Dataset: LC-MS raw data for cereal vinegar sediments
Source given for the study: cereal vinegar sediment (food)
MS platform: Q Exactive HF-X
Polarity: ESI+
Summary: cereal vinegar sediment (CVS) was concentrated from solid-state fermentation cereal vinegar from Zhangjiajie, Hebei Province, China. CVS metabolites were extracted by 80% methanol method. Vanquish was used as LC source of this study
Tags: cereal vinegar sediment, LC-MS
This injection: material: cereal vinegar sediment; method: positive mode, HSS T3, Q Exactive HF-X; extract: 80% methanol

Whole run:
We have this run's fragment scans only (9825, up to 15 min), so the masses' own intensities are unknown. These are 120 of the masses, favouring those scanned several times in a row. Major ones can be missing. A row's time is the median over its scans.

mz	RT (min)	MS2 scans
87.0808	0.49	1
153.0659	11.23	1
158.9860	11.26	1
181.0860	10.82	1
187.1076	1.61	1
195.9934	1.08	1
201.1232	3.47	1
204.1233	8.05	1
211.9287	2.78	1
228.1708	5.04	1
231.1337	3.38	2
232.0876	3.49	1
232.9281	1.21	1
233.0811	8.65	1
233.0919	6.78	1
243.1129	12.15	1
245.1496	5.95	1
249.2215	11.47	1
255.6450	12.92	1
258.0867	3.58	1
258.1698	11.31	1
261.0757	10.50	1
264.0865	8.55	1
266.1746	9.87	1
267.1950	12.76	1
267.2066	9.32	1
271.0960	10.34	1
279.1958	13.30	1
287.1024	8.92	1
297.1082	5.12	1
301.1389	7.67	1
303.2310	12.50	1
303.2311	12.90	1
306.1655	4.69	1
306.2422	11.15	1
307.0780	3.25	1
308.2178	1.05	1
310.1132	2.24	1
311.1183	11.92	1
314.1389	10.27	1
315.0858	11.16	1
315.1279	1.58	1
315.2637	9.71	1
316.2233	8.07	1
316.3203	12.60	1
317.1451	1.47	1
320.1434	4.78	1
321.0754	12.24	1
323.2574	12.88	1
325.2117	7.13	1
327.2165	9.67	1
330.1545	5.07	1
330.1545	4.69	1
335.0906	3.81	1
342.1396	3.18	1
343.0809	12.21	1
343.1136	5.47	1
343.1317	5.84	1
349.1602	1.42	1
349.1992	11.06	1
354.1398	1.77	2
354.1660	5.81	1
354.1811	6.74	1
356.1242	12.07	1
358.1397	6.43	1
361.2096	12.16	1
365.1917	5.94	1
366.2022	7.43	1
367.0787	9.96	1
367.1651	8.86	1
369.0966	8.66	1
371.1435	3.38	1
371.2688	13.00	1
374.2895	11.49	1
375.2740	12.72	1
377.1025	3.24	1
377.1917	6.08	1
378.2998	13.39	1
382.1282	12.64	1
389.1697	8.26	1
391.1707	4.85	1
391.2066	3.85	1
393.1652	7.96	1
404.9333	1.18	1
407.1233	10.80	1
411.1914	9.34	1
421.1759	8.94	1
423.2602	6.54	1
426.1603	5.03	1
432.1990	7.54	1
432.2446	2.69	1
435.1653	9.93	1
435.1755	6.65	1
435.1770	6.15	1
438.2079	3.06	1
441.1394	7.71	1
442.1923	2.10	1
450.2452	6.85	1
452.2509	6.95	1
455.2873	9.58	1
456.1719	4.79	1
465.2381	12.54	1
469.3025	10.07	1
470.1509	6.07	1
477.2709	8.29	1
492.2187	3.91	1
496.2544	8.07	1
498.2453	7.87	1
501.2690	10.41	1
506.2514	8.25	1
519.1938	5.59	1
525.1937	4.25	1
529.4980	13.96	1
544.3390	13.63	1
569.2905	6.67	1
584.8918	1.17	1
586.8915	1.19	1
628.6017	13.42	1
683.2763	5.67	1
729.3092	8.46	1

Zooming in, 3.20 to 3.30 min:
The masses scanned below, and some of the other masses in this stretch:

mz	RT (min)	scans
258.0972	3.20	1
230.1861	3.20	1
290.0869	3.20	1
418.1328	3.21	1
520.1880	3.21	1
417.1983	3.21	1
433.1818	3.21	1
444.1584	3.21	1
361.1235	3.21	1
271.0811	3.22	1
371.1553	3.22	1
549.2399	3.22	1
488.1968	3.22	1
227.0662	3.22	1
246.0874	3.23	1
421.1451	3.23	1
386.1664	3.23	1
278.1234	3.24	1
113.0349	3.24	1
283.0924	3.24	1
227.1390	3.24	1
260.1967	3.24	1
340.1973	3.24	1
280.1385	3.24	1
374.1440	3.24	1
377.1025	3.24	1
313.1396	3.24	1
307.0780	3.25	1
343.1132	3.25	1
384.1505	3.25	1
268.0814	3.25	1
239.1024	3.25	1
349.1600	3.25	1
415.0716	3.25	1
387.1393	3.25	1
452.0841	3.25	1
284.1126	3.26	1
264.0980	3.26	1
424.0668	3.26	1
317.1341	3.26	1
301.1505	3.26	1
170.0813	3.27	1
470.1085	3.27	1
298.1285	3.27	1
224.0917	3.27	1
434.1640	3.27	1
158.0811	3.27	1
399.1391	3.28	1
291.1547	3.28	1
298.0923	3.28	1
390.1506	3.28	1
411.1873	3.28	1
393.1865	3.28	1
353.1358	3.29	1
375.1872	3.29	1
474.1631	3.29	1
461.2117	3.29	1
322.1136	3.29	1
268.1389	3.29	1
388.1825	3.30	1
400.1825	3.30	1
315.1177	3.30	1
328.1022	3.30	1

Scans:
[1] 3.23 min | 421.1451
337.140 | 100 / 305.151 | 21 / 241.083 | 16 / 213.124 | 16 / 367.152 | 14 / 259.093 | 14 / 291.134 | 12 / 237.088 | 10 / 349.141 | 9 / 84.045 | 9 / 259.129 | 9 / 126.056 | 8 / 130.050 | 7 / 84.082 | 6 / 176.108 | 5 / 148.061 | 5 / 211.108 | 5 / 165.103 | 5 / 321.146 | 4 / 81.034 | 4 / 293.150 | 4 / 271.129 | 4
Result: Precursor loses C6H10O5 to 259.093, C6H12O6 to 241.083. By mass alone: 130.050 C5H8NO3+, 126.056 C6H8NO2+, 84.082 C5H10N+, 84.045 C4H6NO+. Formula: undetermined. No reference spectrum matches.

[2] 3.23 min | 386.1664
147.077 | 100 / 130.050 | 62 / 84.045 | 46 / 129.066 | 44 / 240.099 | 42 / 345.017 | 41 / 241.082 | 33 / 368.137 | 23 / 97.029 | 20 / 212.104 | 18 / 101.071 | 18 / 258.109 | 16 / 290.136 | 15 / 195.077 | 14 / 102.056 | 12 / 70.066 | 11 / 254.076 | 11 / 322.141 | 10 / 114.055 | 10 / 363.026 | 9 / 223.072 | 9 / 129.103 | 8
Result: Ion C15H24N5O7+, likely [M+H]+ of C15H23N5O7; structure open.
Annotated peaks:
  70.066 = C4H8N+
  84.045 = C4H6NO+
  97.029 = C5H5O2+
  101.071 = C4H9N2O+
  102.056 = C4H8NO2+
  114.055 = C5H8NO2+
  129.066 = C5H9N2O2+
  129.103 = C6H13N2O+
  130.050 = C5H8NO3+
  147.077 = C5H11N2O3+
  195.077 = C9H11N2O3+ loss of C6H13N3O4
  212.104 = C9H14N3O3+ loss of C6H10N2O4
  223.072 = C10H11N2O4+ loss of C5H13N3O3
  240.099 = C10H14N3O4+ loss of C5H10N2O3
  241.082 = C10H13N2O5+ loss of C5H11N3O2
  258.109 = C10H16N3O5+ loss of C5H8N2O2
  290.136 = C11H20N3O6+ loss of C4H4N2O

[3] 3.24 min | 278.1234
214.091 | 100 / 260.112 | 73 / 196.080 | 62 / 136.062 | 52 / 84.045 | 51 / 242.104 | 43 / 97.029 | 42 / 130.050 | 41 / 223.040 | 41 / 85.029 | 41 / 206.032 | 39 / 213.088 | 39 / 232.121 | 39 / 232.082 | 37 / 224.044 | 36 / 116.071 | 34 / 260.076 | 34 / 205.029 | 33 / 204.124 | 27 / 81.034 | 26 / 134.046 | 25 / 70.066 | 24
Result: Tentative composition C11H20NO7+.

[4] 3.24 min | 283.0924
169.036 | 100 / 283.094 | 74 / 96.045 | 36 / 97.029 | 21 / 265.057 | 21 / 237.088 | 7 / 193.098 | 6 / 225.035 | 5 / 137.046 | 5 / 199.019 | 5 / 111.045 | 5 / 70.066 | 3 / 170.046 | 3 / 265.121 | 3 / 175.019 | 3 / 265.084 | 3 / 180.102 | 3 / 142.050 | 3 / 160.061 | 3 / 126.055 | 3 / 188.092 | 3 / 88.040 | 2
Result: Tentative composition C12H15N2O6+. A better scan would help confirm this.

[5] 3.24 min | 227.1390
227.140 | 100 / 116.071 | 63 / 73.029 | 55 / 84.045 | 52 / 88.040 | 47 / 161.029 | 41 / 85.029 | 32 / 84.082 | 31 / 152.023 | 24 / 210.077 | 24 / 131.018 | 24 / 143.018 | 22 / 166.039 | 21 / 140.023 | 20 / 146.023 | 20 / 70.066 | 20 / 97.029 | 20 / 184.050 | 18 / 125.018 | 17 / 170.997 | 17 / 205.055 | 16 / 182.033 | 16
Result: Ion C11H19N2O3+, likely [M+H]+ of C11H18N2O3; structure open.

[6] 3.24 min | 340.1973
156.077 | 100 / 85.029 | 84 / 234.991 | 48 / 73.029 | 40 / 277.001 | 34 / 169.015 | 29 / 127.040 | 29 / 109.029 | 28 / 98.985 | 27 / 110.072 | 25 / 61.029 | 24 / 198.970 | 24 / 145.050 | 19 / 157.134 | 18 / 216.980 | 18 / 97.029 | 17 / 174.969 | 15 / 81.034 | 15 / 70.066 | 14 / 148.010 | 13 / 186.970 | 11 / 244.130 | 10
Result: By mass alone: 157.134 C8H17N2O+, 156.077 C6H10N3O2+, 127.040 C6H7O3+, 110.072 C5H8N3+, 109.029 C6H5O2+, 97.029 C5H5O2+, 85.029 C4H5O2+, 81.034 C5H5O+, 73.029 C3H5O2+, 70.066 C4H8N+, 61.029 C2H5O2+. Possible markers: 110.072 (histidine immonium). Formula: undetermined. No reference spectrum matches.

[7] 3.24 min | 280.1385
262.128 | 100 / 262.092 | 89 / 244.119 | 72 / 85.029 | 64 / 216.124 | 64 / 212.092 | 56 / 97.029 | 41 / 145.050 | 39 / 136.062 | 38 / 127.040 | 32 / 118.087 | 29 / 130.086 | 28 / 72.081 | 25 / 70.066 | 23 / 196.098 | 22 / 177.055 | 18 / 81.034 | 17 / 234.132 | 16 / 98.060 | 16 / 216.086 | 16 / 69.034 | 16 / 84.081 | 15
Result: Ion C11H22NO7+, likely [M+H]+ of C11H21NO7; structure open.
Annotated peaks:
  69.034 = C4H5O+
  70.066 = C4H8N+
  72.081 = C4H10N+
  81.034 = C5H5O+
  84.081 = C5H10N+ loss of C6H12O7
  85.029 = C4H5O2+ loss of C7H17NO5
  97.029 = C5H5O2+
  98.060 = C5H8NO+ loss of C6H14O6
  118.087 = C5H12NO2+ loss of C6H10O5
  127.040 = C6H7O3+
  130.086 = C6H12NO2+ loss of C5H10O5
  145.050 = C6H9O4+ loss of C5H13NO3
  177.055 = C10H9O3+
  196.098 = C10H14NO3+
  212.092 = C10H14NO4+
  216.124 = C10H18NO4+ loss of CH2O2 + H2O
  244.119 = C11H18NO5+ loss of 2 H2O

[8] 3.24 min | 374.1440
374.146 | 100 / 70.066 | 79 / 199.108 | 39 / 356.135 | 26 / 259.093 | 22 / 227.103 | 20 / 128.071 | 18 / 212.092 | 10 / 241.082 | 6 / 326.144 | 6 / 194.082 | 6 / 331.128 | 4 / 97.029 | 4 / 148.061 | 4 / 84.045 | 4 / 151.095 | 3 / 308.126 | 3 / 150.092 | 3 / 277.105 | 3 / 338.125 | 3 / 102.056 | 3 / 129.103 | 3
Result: Precursor loses H2O to 356.135, C6H10O5 to 212.092. By mass alone: 128.071 C6H10NO2+, 70.066 C4H8N+. Possible markers: 70.066 (proline immonium). Formula: undetermined. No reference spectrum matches.

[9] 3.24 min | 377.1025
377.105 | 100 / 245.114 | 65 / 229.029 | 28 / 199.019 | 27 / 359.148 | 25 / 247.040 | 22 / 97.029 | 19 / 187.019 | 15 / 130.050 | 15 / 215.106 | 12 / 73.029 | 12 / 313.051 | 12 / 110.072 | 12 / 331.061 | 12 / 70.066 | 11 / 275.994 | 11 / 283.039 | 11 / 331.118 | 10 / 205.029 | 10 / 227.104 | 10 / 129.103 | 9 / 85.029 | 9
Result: By mass alone: 130.050 C5H8NO3+, 129.103 C6H13N2O+, 110.072 C5H8N3+, 97.029 C5H5O2+, 85.029 C4H5O2+, 73.029 C3H5O2+, 70.066 C4H8N+. Possible markers: 110.072 (histidine immonium), 70.066 (proline immonium). Formula: undetermined. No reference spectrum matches.

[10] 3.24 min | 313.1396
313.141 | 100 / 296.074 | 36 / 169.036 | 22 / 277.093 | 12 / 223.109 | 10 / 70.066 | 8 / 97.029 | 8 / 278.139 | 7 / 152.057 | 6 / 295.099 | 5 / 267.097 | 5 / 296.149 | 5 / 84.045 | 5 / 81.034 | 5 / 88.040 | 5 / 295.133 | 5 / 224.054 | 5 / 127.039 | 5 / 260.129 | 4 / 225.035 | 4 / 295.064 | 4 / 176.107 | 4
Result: Tentative composition C14H21N2O6+. This ion alone may not settle the call.

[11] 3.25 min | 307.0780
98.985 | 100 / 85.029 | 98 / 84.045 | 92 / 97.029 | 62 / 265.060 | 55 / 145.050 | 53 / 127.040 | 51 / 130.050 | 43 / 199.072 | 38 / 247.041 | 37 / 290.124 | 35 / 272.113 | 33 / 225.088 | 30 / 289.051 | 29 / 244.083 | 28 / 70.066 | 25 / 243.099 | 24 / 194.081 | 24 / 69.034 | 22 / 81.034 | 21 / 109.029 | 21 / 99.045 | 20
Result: By mass alone: 130.050 C5H8NO3+, 127.040 C6H7O3+, 109.029 C6H5O2+, 99.045 C5H7O2+, 97.029 C5H5O2+, 85.029 C4H5O2+, 84.045 C4H6NO+, 81.034 C5H5O+, 70.066 C4H8N+, 69.034 C4H5O+. Possible markers: 84.045 (glutamate or glutamine fragment), 70.066 (proline immonium). Formula: undetermined. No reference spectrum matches.

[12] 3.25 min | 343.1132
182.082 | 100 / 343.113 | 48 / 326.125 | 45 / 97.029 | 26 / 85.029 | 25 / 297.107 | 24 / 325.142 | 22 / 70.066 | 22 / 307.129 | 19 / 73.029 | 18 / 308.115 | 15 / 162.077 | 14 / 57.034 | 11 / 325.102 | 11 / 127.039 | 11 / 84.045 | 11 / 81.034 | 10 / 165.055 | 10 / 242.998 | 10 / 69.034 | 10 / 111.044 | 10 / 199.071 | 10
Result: By mass alone: 162.077 C6H12NO4+, 111.044 C6H7O2+, 97.029 C5H5O2+, 85.029 C4H5O2+, 84.045 C4H6NO+, 81.034 C5H5O+, 73.029 C3H5O2+, 70.066 C4H8N+, 69.034 C4H5O+. Possible markers: 70.066 (proline immonium). Formula: undetermined. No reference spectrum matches.

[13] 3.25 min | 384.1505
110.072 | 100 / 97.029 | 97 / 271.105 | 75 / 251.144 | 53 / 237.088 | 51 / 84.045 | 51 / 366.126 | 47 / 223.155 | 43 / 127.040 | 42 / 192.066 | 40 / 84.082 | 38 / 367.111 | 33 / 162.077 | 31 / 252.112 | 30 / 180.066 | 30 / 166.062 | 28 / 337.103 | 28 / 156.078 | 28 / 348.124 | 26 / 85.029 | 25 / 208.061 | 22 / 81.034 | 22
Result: Tentative composition C14H26NO11+. This ion alone may not settle the call.
Annotated peaks:
  81.034 = C5H5O+
  84.045 = C4H6NO+
  84.082 = C5H10N+
  85.029 = C4H5O2+
  97.029 = C5H5O2+
  127.040 = C6H7O3+
  162.077 = C6H12NO4+
  180.066 = C9H10NO3+
  192.066 = C10H10NO3+
  208.061 = C10H10NO4+
  223.155 = C10H23O5+ loss of C4H3NO6
  271.105 = C9H19O9+ loss of C5H7NO2

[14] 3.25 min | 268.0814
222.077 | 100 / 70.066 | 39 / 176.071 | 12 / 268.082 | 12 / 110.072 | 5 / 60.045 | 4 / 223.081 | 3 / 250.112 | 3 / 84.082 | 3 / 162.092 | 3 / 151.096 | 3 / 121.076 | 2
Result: The ion is C12H14NO6+.
Annotated peaks:
  60.045 = C2H6NO+
  70.066 = C4H8N+ loss of C8H6O6
  176.071 = C10H10NO2+ loss of C2H4O4
  222.077 = C11H12NO4+ loss of CH2O2
  268.082 = C12H14NO6+ (precursor)

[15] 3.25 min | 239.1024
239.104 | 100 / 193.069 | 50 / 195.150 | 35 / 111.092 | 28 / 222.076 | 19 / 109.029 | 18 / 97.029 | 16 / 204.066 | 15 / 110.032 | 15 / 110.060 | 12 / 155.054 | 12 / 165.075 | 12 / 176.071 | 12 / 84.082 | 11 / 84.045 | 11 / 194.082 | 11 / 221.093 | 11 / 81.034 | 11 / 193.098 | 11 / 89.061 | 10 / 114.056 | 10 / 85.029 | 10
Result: Ion C11H15N2O4+, likely [M+H]+ of C11H14N2O4; structure open.
Annotated peaks:
  81.034 = C5H5O+ loss of C6H10N2O3
  84.045 = C4H6NO+ loss of C7H9NO3
  84.082 = C5H10N+ loss of C6H5NO4
  85.029 = C4H5O2+ loss of C7H10N2O2
  89.061 = C4H9O2+ loss of C7H6N2O2
  97.029 = C5H5O2+ loss of C6H10N2O2
  109.029 = C6H5O2+ loss of C5H10N2O2
  110.060 = C6H8NO+ loss of C5H7NO3
  111.092 = C6H11N2+ loss of C5H4O4
  114.056 = C5H8NO2+ loss of C6H7NO2
  176.071 = C10H10NO2+ loss of CH5NO2
  193.098 = C10H13N2O2+ loss of CH2O2
  194.082 = C10H12NO3+ loss of CH3NO
  204.066 = C11H10NO3+ loss of H2O + NH3
  221.093 = C11H13N2O3+ loss of H2O
  222.076 = C11H12NO4+ loss of NH3
  239.104 = C11H15N2O4+ (precursor)

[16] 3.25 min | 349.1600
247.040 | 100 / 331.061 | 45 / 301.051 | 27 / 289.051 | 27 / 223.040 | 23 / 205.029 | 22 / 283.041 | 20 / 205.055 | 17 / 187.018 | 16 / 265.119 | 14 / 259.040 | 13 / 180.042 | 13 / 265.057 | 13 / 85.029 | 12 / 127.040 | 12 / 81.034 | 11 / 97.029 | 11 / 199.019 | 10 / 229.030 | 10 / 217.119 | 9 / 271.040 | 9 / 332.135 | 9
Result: The ion is C14H25N2O8+. A better scan would help confirm this.

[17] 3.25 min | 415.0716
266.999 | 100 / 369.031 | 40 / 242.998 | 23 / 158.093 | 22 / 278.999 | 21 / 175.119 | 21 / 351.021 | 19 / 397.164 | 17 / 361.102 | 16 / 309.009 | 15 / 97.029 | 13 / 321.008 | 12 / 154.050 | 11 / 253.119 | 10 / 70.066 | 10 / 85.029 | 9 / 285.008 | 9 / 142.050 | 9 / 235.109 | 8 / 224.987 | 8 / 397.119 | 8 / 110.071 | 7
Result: Precursor loses C2H6O to 369.031. By mass alone: 158.093 C6H12N3O2+, 154.050 C7H8NO3+, 142.050 C6H8NO3+, 110.071 C5H8N3+, 97.029 C5H5O2+, 85.029 C4H5O2+, 70.066 C4H8N+. Formula: undetermined. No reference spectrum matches.

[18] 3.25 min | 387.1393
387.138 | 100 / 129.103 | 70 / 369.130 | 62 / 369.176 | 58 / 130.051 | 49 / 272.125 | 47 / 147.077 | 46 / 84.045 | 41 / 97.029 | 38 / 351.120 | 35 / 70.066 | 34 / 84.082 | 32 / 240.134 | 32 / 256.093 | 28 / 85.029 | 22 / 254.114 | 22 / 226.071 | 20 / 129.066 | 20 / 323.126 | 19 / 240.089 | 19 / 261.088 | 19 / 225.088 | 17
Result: Precursor loses H2O to 369.130, 2 H2O to 351.120, CH2O2 + H2O to 323.126, C6H10O5 to 225.088. By mass alone: 147.077 C5H11N2O3+, 130.051 C5H8NO3+, 129.103 C6H13N2O+, 129.066 C5H9N2O2+, 97.029 C5H5O2+, 85.029 C4H5O2+, 84.082 C5H10N+, 84.045 C4H6NO+, 70.066 C4H8N+. Possible markers: 84.082 (lysine or pipecolate immonium), 84.045 (glutamate or glutamine fragment), 70.066 (proline immonium). Formula: undetermined. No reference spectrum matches.

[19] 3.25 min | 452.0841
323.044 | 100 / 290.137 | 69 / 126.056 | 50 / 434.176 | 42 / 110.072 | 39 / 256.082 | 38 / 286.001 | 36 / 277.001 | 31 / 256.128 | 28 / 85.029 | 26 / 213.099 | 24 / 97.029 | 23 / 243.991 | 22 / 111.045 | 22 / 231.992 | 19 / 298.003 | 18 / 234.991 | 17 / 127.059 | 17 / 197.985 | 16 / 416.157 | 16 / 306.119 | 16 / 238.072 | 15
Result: Precursor loses C5H7NO3 to 323.044. By mass alone: 126.056 C6H8NO2+, 111.045 C6H7O2+, 110.072 C5H8N3+, 97.029 C5H5O2+, 85.029 C4H5O2+. Possible markers: 110.072 (histidine immonium). Formula: undetermined. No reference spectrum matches.

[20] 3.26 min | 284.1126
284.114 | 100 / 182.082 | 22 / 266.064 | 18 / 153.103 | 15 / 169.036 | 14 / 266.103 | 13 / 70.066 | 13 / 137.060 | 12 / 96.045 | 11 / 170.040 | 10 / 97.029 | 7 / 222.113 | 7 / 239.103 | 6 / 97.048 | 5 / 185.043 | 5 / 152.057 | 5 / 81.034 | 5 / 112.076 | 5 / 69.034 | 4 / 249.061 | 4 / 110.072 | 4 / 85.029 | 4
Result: Tentative composition C13H18NO6+. A better scan would help confirm this.
Annotated peaks:
  69.034 = C4H5O+
  70.066 = C4H8N+
  81.034 = C5H5O+
  85.029 = C4H5O2+ loss of C9H13NO4
  96.045 = C5H6NO+ loss of C8H12O5
  97.029 = C5H5O2+ loss of C8H13NO4
  112.076 = C6H10NO+ loss of C7H8O5
  137.060 = C8H9O2+ loss of C5H9NO4
  152.057 = C4H10NO5+ loss of C9H8O
  182.082 = C9H12NO3+ loss of C4H6O3
  222.113 = C12H16NO3+ loss of CH2O3
  266.103 = C13H16NO5+ loss of H2O
  284.114 = C13H18NO6+ (precursor)

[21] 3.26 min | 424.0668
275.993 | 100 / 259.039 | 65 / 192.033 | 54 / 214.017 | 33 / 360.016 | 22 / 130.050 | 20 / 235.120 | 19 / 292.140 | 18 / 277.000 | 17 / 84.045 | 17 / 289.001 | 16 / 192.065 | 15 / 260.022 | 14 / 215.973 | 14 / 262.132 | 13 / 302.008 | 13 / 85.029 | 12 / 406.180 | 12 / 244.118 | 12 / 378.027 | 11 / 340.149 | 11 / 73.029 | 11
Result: Precursor loses C2H6O to 378.027. By mass alone: 130.050 C5H8NO3+, 85.029 C4H5O2+, 84.045 C4H6NO+, 73.029 C3H5O2+. Possible markers: 84.045 (glutamate or glutamine fragment). Formula: undetermined. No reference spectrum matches.

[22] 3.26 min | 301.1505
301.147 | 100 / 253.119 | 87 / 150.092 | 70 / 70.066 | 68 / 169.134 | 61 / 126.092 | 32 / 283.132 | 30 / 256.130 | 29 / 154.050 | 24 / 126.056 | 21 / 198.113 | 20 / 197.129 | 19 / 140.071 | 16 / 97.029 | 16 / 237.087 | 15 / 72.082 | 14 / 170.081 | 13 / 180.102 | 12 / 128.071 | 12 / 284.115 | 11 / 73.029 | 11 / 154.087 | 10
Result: Precursor loses CH3NO to 256.130. By mass alone: 169.134 C9H17N2O+, 154.087 C8H12NO2+, 154.050 C7H8NO3+, 140.071 C7H10NO2+, 128.071 C6H10NO2+, 126.092 C7H12NO+, 126.056 C6H8NO2+, 97.029 C5H5O2+, 73.029 C3H5O2+, 72.082 C4H10N+, 70.066 C4H8N+. Possible markers: 70.066 (proline immonium). Ranked ion formulas (unconfirmed): C12H21N4O5+ 0.40. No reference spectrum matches.

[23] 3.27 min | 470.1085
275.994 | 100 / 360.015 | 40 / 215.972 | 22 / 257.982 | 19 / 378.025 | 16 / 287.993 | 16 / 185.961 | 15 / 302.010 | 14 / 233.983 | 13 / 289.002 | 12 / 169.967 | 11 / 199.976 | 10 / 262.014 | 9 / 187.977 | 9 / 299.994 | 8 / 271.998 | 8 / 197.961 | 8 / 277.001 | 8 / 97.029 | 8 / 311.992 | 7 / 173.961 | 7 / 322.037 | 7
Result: Probably not a sample metabolite as such: iron adduct ion, FeC16H30O12+.

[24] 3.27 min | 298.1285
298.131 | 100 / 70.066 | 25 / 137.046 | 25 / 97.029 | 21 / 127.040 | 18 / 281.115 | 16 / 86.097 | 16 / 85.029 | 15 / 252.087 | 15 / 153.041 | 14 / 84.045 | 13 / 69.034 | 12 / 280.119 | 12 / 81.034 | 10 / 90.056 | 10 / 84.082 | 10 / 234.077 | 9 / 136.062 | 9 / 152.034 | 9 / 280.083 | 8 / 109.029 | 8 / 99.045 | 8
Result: Tentative composition C14H20NO6+. A better scan would help confirm this.
Annotated peaks:
  69.034 = C4H5O+
  70.066 = C4H8N+
  81.034 = C5H5O+
  84.045 = C4H6NO+
  84.082 = C5H10N+
  85.029 = C4H5O2+
  86.097 = C5H12N+
  90.056 = C3H8NO2+
  97.029 = C5H5O2+
  99.045 = C5H7O2+ loss of C9H13NO4
  109.029 = C6H5O2+ loss of C8H15NO4
  127.040 = C6H7O3+ loss of C8H13NO3
  152.034 = C7H6NO3+ loss of C7H14O3
  234.077 = C12H12NO4+
  252.087 = C12H14NO5+ loss of C2H6O
  280.119 = C14H18NO5+ loss of H2O
  298.131 = C14H20NO6+ (precursor)

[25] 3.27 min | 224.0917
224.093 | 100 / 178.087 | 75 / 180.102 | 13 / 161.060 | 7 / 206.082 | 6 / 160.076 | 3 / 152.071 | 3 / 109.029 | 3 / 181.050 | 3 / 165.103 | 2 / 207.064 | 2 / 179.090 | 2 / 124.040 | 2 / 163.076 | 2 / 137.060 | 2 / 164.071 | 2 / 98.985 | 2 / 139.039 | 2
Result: The ion is C11H14NO4+.
Annotated peaks:
  152.071 = C8H10NO2+ loss of C3H4O2
  160.076 = C10H10NO+ loss of CH2O2 + H2O
  161.060 = C10H9O2+ loss of CH5NO2
  178.087 = C10H12NO2+ loss of CH2O2
  180.102 = C10H14NO2+ loss of CO2
  206.082 = C11H12NO3+ loss of H2O
  224.093 = C11H14NO4+ (precursor)

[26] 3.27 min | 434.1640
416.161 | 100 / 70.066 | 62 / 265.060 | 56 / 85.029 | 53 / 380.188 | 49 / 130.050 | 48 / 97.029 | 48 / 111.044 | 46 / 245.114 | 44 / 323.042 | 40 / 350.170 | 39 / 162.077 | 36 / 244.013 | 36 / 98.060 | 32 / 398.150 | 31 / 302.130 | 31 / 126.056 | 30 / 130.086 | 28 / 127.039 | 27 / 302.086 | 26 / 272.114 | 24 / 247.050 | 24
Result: Ion C16H29NNaO11+, likely [M+Na]+ of C16H29NO11; structure open. This ion alone may not settle the call.
Annotated peaks:
  70.066 = C4H8N+
  85.029 = C4H5O2+
  97.029 = C5H5O2+
  98.060 = C5H8NO+
  111.044 = C6H7O2+
  126.056 = C6H8NO2+
  127.039 = C6H7O3+
  130.050 = C5H8NO3+
  130.086 = C6H12NO2+
  162.077 = C6H12NO4+
  272.114 = C12H18NO6+
  302.086 = C10H17NNaO8+ loss of C6H12O3

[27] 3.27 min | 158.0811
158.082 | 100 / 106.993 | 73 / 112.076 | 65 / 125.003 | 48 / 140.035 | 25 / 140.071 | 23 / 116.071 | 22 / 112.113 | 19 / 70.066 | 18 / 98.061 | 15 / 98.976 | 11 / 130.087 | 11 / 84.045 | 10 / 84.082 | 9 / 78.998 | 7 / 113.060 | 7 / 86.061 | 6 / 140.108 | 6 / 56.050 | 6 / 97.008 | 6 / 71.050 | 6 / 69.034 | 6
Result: The ion is C7H12NO3+.

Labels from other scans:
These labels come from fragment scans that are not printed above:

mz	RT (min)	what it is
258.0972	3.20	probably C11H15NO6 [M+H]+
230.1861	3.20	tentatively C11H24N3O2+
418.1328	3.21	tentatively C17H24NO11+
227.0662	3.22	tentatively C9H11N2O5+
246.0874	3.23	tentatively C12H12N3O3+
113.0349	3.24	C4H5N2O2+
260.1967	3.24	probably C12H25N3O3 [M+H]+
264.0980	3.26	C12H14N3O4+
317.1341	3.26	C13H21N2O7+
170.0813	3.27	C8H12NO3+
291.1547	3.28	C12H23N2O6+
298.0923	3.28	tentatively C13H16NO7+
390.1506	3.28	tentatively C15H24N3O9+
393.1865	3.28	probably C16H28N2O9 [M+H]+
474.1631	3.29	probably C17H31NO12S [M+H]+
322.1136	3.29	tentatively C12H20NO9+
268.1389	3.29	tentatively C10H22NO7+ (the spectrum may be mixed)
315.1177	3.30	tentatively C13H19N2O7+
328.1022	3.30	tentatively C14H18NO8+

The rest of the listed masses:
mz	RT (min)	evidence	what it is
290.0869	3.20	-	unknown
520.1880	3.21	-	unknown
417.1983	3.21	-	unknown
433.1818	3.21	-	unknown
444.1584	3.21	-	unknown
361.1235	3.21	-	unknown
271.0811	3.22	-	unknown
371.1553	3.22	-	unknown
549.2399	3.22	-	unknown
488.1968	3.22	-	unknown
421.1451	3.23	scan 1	unknown
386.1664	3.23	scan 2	probably C15H23N5O7 [M+H]+
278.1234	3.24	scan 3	tentatively C11H20NO7+
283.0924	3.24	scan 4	tentatively C12H15N2O6+
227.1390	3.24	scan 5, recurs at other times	probably C11H18N2O3 [M+H]+ (perhaps background, or a peak's tail)
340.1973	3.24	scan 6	unknown
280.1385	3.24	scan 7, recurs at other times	probably C11H21NO7 [M+H]+ (perhaps background, or a peak's tail)
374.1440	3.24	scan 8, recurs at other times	unknown (perhaps background, or a peak's tail)
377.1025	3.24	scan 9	unknown
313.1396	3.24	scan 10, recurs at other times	tentatively C14H21N2O6+ (perhaps background, or a peak's tail)
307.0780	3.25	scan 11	unknown
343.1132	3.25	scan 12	unknown
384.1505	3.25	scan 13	tentatively C14H26NO11+
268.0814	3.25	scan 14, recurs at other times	C12H14NO6+ (perhaps background, or a peak's tail)
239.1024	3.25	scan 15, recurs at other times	probably C11H14N2O4 [M+H]+ (perhaps background, or a peak's tail)
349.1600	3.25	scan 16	probably C14H25N2O8+
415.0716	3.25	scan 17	unknown
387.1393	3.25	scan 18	unknown
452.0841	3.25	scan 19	unknown
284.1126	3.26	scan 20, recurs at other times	tentatively C13H18NO6+ (perhaps background, or a peak's tail)
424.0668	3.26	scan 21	unknown
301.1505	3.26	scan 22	unknown
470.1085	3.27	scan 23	probably an iron adduct ion
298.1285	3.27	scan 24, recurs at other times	tentatively C14H20NO6+ (perhaps background, or a peak's tail)
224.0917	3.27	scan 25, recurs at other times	C11H14NO4+ (perhaps background, or a peak's tail)
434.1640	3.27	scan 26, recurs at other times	probably C16H29NO11 [M+Na]+ (perhaps background, or a peak's tail)
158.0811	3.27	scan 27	probably C7H12NO3+
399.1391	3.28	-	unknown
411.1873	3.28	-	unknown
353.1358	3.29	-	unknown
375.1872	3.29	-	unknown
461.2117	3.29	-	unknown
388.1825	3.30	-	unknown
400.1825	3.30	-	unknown